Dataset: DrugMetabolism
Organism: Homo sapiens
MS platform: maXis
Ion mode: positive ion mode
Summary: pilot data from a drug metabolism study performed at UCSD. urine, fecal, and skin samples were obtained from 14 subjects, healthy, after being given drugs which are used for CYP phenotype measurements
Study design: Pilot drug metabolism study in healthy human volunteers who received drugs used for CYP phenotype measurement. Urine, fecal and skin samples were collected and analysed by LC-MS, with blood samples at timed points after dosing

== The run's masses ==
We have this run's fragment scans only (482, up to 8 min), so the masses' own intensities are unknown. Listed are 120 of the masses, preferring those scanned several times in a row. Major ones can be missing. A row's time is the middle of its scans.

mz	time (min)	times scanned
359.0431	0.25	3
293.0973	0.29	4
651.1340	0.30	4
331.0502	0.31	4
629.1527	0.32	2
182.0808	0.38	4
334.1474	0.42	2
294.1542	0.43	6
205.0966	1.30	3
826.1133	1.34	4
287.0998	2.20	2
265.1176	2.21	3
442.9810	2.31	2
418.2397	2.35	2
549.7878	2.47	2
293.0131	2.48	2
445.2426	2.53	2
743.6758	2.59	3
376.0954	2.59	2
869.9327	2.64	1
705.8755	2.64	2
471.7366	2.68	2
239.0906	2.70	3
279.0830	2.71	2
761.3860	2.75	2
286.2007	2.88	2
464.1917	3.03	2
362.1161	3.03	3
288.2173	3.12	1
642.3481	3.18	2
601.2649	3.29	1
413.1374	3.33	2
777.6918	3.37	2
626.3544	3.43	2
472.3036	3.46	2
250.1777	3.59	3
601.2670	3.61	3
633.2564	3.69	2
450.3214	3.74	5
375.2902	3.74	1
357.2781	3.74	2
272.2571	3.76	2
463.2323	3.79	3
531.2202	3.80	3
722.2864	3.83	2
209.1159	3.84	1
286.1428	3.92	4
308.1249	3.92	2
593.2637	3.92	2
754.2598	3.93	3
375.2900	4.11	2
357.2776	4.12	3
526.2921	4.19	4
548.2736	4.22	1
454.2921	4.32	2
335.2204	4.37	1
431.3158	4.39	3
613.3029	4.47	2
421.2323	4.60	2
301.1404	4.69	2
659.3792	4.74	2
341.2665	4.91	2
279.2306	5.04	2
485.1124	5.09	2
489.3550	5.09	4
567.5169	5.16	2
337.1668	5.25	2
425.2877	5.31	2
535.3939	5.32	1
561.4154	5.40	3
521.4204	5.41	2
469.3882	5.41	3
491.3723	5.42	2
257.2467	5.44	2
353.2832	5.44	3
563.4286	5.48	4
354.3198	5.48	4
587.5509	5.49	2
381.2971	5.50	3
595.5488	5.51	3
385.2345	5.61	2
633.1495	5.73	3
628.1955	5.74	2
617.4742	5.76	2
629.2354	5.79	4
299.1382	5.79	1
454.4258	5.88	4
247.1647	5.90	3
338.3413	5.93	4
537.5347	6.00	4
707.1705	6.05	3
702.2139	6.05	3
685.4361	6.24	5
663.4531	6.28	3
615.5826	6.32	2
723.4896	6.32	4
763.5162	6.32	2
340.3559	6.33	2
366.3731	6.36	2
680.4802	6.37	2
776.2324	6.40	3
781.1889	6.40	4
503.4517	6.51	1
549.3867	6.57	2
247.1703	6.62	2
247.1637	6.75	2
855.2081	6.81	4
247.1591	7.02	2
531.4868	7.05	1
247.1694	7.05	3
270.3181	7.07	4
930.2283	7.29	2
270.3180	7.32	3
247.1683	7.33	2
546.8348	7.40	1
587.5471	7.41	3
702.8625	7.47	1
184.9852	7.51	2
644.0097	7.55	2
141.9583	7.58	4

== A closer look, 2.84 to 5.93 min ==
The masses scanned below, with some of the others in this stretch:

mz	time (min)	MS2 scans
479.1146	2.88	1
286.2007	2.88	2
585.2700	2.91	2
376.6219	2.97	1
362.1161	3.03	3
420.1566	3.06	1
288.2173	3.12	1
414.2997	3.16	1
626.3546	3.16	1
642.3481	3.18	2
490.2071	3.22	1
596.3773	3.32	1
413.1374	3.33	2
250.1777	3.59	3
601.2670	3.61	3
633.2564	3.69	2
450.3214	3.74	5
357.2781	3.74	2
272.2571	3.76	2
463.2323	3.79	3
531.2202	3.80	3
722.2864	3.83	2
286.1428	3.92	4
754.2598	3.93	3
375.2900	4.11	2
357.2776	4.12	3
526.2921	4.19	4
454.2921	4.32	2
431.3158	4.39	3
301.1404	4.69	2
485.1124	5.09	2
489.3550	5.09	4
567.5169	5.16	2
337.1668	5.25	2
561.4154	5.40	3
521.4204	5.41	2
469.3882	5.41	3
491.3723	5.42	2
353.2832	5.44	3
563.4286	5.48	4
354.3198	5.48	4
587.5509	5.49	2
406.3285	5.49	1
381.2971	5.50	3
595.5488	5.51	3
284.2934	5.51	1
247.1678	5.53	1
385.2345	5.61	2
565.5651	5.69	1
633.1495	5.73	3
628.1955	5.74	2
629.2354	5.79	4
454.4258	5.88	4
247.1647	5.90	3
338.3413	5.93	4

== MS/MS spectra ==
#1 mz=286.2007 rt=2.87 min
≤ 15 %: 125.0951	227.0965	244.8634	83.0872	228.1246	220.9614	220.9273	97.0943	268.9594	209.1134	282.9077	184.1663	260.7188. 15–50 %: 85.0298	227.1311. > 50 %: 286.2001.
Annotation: The ion is C15H28NO4+.

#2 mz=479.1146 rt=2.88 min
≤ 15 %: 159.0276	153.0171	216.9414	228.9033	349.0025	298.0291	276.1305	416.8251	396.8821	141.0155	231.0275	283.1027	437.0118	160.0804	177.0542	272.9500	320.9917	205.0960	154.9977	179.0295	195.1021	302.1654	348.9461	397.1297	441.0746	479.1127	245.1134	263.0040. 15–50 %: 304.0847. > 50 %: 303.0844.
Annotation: Best ion formula, uncertain: C22H23O12+. A better scan would help confirm this.
Peaks: 153.0171: C7H5O4+; 159.0276: C6H7O5+; 177.0542: C10H9O3+; 195.1021: C11H15O3+; 231.0275: C12H7O5+; 263.0040: C8H7O10+; 303.0844: C16H15O6+; 479.1127: C22H23O12+ (precursor)

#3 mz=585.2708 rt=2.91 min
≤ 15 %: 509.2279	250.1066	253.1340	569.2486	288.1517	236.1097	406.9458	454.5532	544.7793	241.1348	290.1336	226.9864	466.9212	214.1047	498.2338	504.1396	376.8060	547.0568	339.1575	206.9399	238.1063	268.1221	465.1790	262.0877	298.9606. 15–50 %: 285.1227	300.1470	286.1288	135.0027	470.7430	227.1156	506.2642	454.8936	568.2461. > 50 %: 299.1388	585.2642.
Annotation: Best ion formula, uncertain: C33H37N4O6+. Class: Tetrapyrroles and derivatives.
Peaks: 135.0027: C2H3N2O5+; 214.1047: C5H16N3O6+; 238.1063: C12H16NO4+; 241.1348: C15H17N2O+; 250.1066: C13H16NO4+; 253.1340: C16H17N2O+; 262.0877: C17H12NO2+; 285.1227: C16H17N2O3+; 288.1517: C19H18N3+; 290.1336: C11H20N3O6+; 299.1388: C17H19N2O3+; 498.2338: C30H32N3O4+ loss of C3H5NO2; 568.2461: C33H34N3O6+ loss of NH3; 585.2642: C33H37N4O6+ (precursor)
Structure candidates for C33H36N4O6 [M+H]+, most likely first: C=CC1=C(C)C(=O)NC1=Cc1[nH]c(Cc2[nH]c(C=C3NC(=O)C(C)=C3C=C)c(C)c2CCC(=O)O)c(CCC(=O)O)c1C 13%; something else 87%

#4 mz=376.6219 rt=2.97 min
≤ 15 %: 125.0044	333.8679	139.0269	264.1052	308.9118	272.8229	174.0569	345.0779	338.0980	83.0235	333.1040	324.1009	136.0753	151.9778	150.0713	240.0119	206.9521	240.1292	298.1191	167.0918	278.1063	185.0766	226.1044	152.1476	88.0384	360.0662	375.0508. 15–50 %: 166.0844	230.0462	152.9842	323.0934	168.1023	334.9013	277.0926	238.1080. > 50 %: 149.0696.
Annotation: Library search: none. No confident formula. By mass alone: 88.0384 C3H6NO2+, 83.0235 C3H3N2O+.

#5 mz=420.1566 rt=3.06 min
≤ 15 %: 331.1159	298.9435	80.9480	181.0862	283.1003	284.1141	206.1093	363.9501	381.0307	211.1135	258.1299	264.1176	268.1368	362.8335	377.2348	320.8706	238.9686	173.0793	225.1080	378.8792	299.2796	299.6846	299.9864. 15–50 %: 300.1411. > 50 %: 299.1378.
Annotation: Likely formula C20H25N3O5S ([M+H]+, ion C20H26N3O5S+). A better scan would help confirm this.
Peaks: 181.0862: C10H13O3+; 264.1176: C13H18N3OS+; 268.1368: C14H22NO2S+; 283.1003: C14H19O4S+; 299.1378: C17H19N2O3+

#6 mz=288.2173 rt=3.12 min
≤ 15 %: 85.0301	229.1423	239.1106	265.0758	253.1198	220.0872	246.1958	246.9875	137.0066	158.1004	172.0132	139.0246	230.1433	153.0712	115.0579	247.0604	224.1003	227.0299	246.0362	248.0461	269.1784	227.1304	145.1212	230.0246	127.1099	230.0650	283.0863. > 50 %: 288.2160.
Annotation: The ion is C15H30NO4+. A better scan would help confirm this.

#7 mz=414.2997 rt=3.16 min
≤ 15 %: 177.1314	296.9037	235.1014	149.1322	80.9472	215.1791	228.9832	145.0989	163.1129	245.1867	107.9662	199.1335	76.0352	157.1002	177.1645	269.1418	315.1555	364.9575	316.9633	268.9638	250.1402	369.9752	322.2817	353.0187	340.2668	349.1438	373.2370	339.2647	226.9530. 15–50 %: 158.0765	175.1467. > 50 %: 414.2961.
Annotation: Best ion formula, uncertain: C26H40NO3+. A better scan would help confirm this.

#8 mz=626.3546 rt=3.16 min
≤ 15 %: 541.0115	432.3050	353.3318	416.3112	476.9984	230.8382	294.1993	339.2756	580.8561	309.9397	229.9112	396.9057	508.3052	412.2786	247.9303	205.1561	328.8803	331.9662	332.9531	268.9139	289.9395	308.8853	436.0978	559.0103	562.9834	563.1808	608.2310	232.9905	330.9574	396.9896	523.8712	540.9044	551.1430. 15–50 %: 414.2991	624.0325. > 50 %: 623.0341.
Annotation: Likely formula C32H51NO11 ([M+H]+, ion C32H52NO11+). Much of the strong signal is not assigned to this ion.

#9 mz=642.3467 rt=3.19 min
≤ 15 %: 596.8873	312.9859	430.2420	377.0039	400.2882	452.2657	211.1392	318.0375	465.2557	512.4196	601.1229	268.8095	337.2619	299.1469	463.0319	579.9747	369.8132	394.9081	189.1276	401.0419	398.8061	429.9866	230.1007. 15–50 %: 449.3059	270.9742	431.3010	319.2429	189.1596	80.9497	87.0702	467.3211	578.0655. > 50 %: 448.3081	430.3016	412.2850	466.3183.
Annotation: Best ion formula, uncertain: C32H52NO12+.
Peaks: 189.1276: C13H17O+; 230.1007: C10H16NO5+; 299.1469: C15H23O6+; 319.2429: C24H31+; 400.2882: C25H38NO3+; 412.2850: C26H38NO3+; 430.2420: C21H36NO8+; 431.3010: C23H43O7+; 448.3081: C26H42NO5+; 452.2657: C24H38NO7+; 466.3183: C26H44NO6+
Structure candidates for C32H51NO12 [M+H]+, most likely first: CC(CCC(=O)NCC(=O)O)C1CCC2C3C(O)CC4CC(OC5OC(C(=O)O)C(O)C(O)C5O)CCC4(C)C3CC(O)C12C 39%; something else 61%

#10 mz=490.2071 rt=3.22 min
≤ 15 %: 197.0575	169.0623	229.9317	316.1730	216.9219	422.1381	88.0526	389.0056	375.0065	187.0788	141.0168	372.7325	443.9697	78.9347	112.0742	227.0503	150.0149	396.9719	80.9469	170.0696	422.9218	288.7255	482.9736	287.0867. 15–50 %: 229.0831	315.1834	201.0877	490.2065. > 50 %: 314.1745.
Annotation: Likely formula C25H31NO9 ([M+H]+, ion C25H32NO9+). A better scan would help confirm this.
Peaks: 112.0742: C6H10NO+; 141.0168: C6H5O4+; 197.0575: C13H9O2+; 314.1745: C19H24NO3+; 316.1730: C15H26NO6+; 490.2065: C25H32NO9+ (precursor)
Structure candidates for C25H31NO9 [M+H]+, most likely first: COc1cc(C=CC=CC=CC(=O)N2CCCCC2)ccc1OC1OC(C(=O)O)C(O)C(O)C1O (in silico) 10%; something else 90%

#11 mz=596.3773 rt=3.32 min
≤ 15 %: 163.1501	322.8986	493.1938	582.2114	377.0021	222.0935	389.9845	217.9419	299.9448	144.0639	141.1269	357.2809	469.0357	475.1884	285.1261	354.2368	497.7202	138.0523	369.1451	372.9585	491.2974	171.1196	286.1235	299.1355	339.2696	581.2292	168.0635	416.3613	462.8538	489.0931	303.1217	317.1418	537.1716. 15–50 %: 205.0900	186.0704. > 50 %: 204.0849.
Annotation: Best ion formula, uncertain: C32H54NO9+.
Peaks: 141.1269: C9H17O+; 144.0639: C6H10NO3+; 204.0849: C8H14NO5+; 222.0935: C15H12NO+; 285.1261: C21H17O+; 286.1235: C20H16NO+; 299.1355: C11H23O9+; 303.1217: C17H19O5+; 339.2696: C24H35O+; 357.2809: C24H37O2+; 491.2974: C28H43O7+
Structure candidates for C32H53NO9 [M+H]+, most likely first: CC(=O)NC1C(OC2CCC3(C)C(C2)CC(O)C2C3CCC3(C)C(C(C)CCC(=O)O)CCC23)OC(CO)C(O)C1O 22%; CC(=O)NC1C(OC2CCC3(C)C(C2)C(O)CC2C4CCC(C(C)CCC(=O)O)C4(C)CCC23)OC(CO)C(O)C1O 6%; CC(=O)NC1C(OC2CCC3(C)C(CCC4C3CC(O)C3(C)C(C(C)CCC(=O)O)CCC43)C2)OC(CO)C(O)C1O 6%; CC(=O)NC1C(OC2CC3CC(O)CCC3(C)C3CCC4(C)C(C(C)CCC(=O)O)CCC4C23)OC(CO)C(O)C1O 4%; CC(=O)NC1C(OC2CC3C4CCC(C(C)CCC(=O)O)C4(C)CCC3C3(C)CCC(O)CC23)OC(CO)C(O)C1O 3%; something else 59%

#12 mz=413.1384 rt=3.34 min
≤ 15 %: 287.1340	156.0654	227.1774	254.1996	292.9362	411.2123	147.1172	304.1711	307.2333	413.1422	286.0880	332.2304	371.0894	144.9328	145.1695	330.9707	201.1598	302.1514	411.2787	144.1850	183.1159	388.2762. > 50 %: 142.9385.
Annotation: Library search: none. No confident formula. By mass alone: 147.1172 C11H15+, 145.1695 C8H21N2+.

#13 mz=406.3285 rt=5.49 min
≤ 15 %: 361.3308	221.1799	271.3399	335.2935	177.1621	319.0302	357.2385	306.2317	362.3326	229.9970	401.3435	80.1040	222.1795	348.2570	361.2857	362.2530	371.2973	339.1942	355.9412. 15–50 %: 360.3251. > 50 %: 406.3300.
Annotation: Best ion formula, uncertain: C25H44NO3+. A better scan would help confirm this.
Peaks: 177.1621: C13H21+; 335.2935: C22H39O2+ loss of C3H5NO; 360.3251: C24H42NO+ loss of CH2O2; 371.2973: C25H39O2+ loss of H2O + NH3; 406.3300: C25H44NO3+ (precursor)
Structure candidates for C25H43NO3 [M+H]+, most likely first: (1-methyl-4-octadecanoylpyrrol-2-yl)methyl formate, CCCCCCCCCCCCCCCCCC(=O)c1cc(COC=O)n(C)c1 7%; 2-(hexadecylamino)-3-(4-hydroxyphenyl)propanoic acid, CCCCCCCCCCCCCCCCNC(Cc1ccc(O)cc1)C(=O)O 4%; 2-(1-methyl-4-octadecanoylpyrrol-2-yl)acetic acid, CCCCCCCCCCCCCCCCCC(=O)c1cc(CC(=O)O)n(C)c1 4%; something else 85%

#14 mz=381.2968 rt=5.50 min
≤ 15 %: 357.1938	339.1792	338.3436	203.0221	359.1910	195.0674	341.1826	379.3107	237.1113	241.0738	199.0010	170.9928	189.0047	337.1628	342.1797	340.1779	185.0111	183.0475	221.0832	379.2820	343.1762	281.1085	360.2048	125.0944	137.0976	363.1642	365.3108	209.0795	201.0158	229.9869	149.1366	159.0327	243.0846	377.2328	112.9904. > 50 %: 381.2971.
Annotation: Best ion formula, uncertain: C21H42NaO4+. This ion alone may not settle the call.

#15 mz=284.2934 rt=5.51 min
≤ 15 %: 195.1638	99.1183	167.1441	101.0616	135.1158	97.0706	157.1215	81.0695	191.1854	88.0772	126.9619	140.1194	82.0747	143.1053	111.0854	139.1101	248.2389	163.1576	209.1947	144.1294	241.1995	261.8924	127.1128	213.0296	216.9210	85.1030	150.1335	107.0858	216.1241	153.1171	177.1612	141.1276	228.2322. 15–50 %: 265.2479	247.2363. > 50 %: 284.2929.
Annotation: Best ion formula, uncertain: C18H38NO+. A better scan would help confirm this.

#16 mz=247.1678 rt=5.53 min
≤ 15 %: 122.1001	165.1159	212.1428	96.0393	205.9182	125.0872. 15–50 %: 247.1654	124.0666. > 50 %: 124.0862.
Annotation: Best ion formula, uncertain: C12H19N6+. A better scan would help confirm this.
Peaks: 124.0862: C6H10N3+; 247.1654: C12H19N6+ (precursor)

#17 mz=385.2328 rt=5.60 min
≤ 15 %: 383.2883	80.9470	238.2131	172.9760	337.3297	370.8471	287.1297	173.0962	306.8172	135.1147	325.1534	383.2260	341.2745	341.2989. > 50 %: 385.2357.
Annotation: The ion is C22H34NaO4+. This ion alone may not settle the call.

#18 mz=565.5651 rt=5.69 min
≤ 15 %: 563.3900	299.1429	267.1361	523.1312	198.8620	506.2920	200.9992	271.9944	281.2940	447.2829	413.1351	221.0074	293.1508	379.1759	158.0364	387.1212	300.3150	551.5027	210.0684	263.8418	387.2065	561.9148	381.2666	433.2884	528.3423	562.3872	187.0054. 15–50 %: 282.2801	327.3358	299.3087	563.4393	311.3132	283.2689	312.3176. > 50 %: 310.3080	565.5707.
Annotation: Best ion formula, uncertain: C36H73N2O2+.
Peaks: 281.2940: C18H37N2+; 282.2801: C18H36NO+; 299.3087: C18H39N2O+; 310.3080: C20H40NO+; 327.3358: C20H43N2O+; 565.5707: C36H73N2O2+ (precursor)
Structure candidates for C36H72N2O2 [M+H]+, most likely first: N-[2-(hexadecanoylamino)ethyl]octadecanamide, CCCCCCCCCCCCCCCCCC(=O)NCCNC(=O)CCCCCCCCCCCCCCC 32%; N-[4-(hexadecanoylamino)butyl]hexadecanamide, CCCCCCCCCCCCCCCC(=O)NCCCCNC(=O)CCCCCCCCCCCCCCC 9%; something else 59%

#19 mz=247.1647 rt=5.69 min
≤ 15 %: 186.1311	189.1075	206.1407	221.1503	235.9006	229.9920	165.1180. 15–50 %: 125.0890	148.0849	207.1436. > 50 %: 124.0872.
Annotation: Best ion formula, uncertain: C12H19N6+. A better scan would help confirm this.
Peaks: 124.0872: C6H10N3+; 206.1407: C10H16N5+ loss of C2H3N; 221.1503: C10H17N6+ loss of C2H2

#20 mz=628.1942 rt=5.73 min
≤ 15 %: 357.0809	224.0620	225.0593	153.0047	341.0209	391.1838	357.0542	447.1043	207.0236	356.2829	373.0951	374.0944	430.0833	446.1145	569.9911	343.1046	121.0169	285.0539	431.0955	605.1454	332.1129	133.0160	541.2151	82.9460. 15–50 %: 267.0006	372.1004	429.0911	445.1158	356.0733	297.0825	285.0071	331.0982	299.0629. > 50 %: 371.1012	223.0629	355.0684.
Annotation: Reads as siloxane background ion.

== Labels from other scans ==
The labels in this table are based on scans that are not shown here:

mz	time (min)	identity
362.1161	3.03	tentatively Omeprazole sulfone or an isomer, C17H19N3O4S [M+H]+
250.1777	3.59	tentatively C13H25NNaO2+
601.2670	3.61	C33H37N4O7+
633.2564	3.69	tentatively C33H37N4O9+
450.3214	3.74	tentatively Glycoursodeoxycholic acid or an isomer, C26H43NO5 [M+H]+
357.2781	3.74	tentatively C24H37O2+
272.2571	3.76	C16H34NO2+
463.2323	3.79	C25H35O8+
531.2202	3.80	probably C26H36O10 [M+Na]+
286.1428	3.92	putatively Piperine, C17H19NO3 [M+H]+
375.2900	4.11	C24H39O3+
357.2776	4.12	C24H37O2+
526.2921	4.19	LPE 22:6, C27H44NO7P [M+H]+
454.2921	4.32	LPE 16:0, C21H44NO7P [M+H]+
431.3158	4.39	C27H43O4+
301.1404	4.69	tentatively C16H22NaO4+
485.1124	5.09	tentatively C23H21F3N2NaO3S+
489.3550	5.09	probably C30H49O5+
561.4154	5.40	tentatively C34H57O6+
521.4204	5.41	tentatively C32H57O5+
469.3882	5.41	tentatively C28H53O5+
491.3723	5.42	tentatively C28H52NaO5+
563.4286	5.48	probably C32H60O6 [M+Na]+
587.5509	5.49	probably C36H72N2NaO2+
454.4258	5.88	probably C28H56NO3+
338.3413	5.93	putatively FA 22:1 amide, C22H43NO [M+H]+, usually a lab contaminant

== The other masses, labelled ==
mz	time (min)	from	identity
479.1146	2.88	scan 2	tentatively C22H23O12+
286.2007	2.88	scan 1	probably C15H28NO4+
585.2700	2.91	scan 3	tentatively C33H37N4O6+
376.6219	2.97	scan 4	not assigned
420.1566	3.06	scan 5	probably C20H25N3O5S [M+H]+
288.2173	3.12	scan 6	probably C15H30NO4+
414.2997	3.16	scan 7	tentatively C26H40NO3+
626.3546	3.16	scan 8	probably C32H51NO11 [M+H]+ (the spectrum may be mixed)
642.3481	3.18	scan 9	tentatively C32H52NO12+
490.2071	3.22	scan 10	probably C25H31NO9 [M+H]+
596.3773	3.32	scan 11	tentatively C32H54NO9+
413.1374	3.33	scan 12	not assigned
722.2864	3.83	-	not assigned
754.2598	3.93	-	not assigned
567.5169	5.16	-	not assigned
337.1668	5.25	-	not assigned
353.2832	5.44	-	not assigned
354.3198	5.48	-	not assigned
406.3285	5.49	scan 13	tentatively C25H44NO3+
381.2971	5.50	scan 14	tentatively C21H42NaO4+
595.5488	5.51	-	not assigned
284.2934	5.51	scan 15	tentatively C18H38NO+
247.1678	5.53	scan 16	tentatively C12H19N6+
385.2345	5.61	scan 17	probably C22H34NaO4+
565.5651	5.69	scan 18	tentatively C36H73N2O2+
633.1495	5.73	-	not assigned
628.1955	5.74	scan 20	probably a siloxane background ion
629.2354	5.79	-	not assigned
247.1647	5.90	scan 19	tentatively C12H19N6+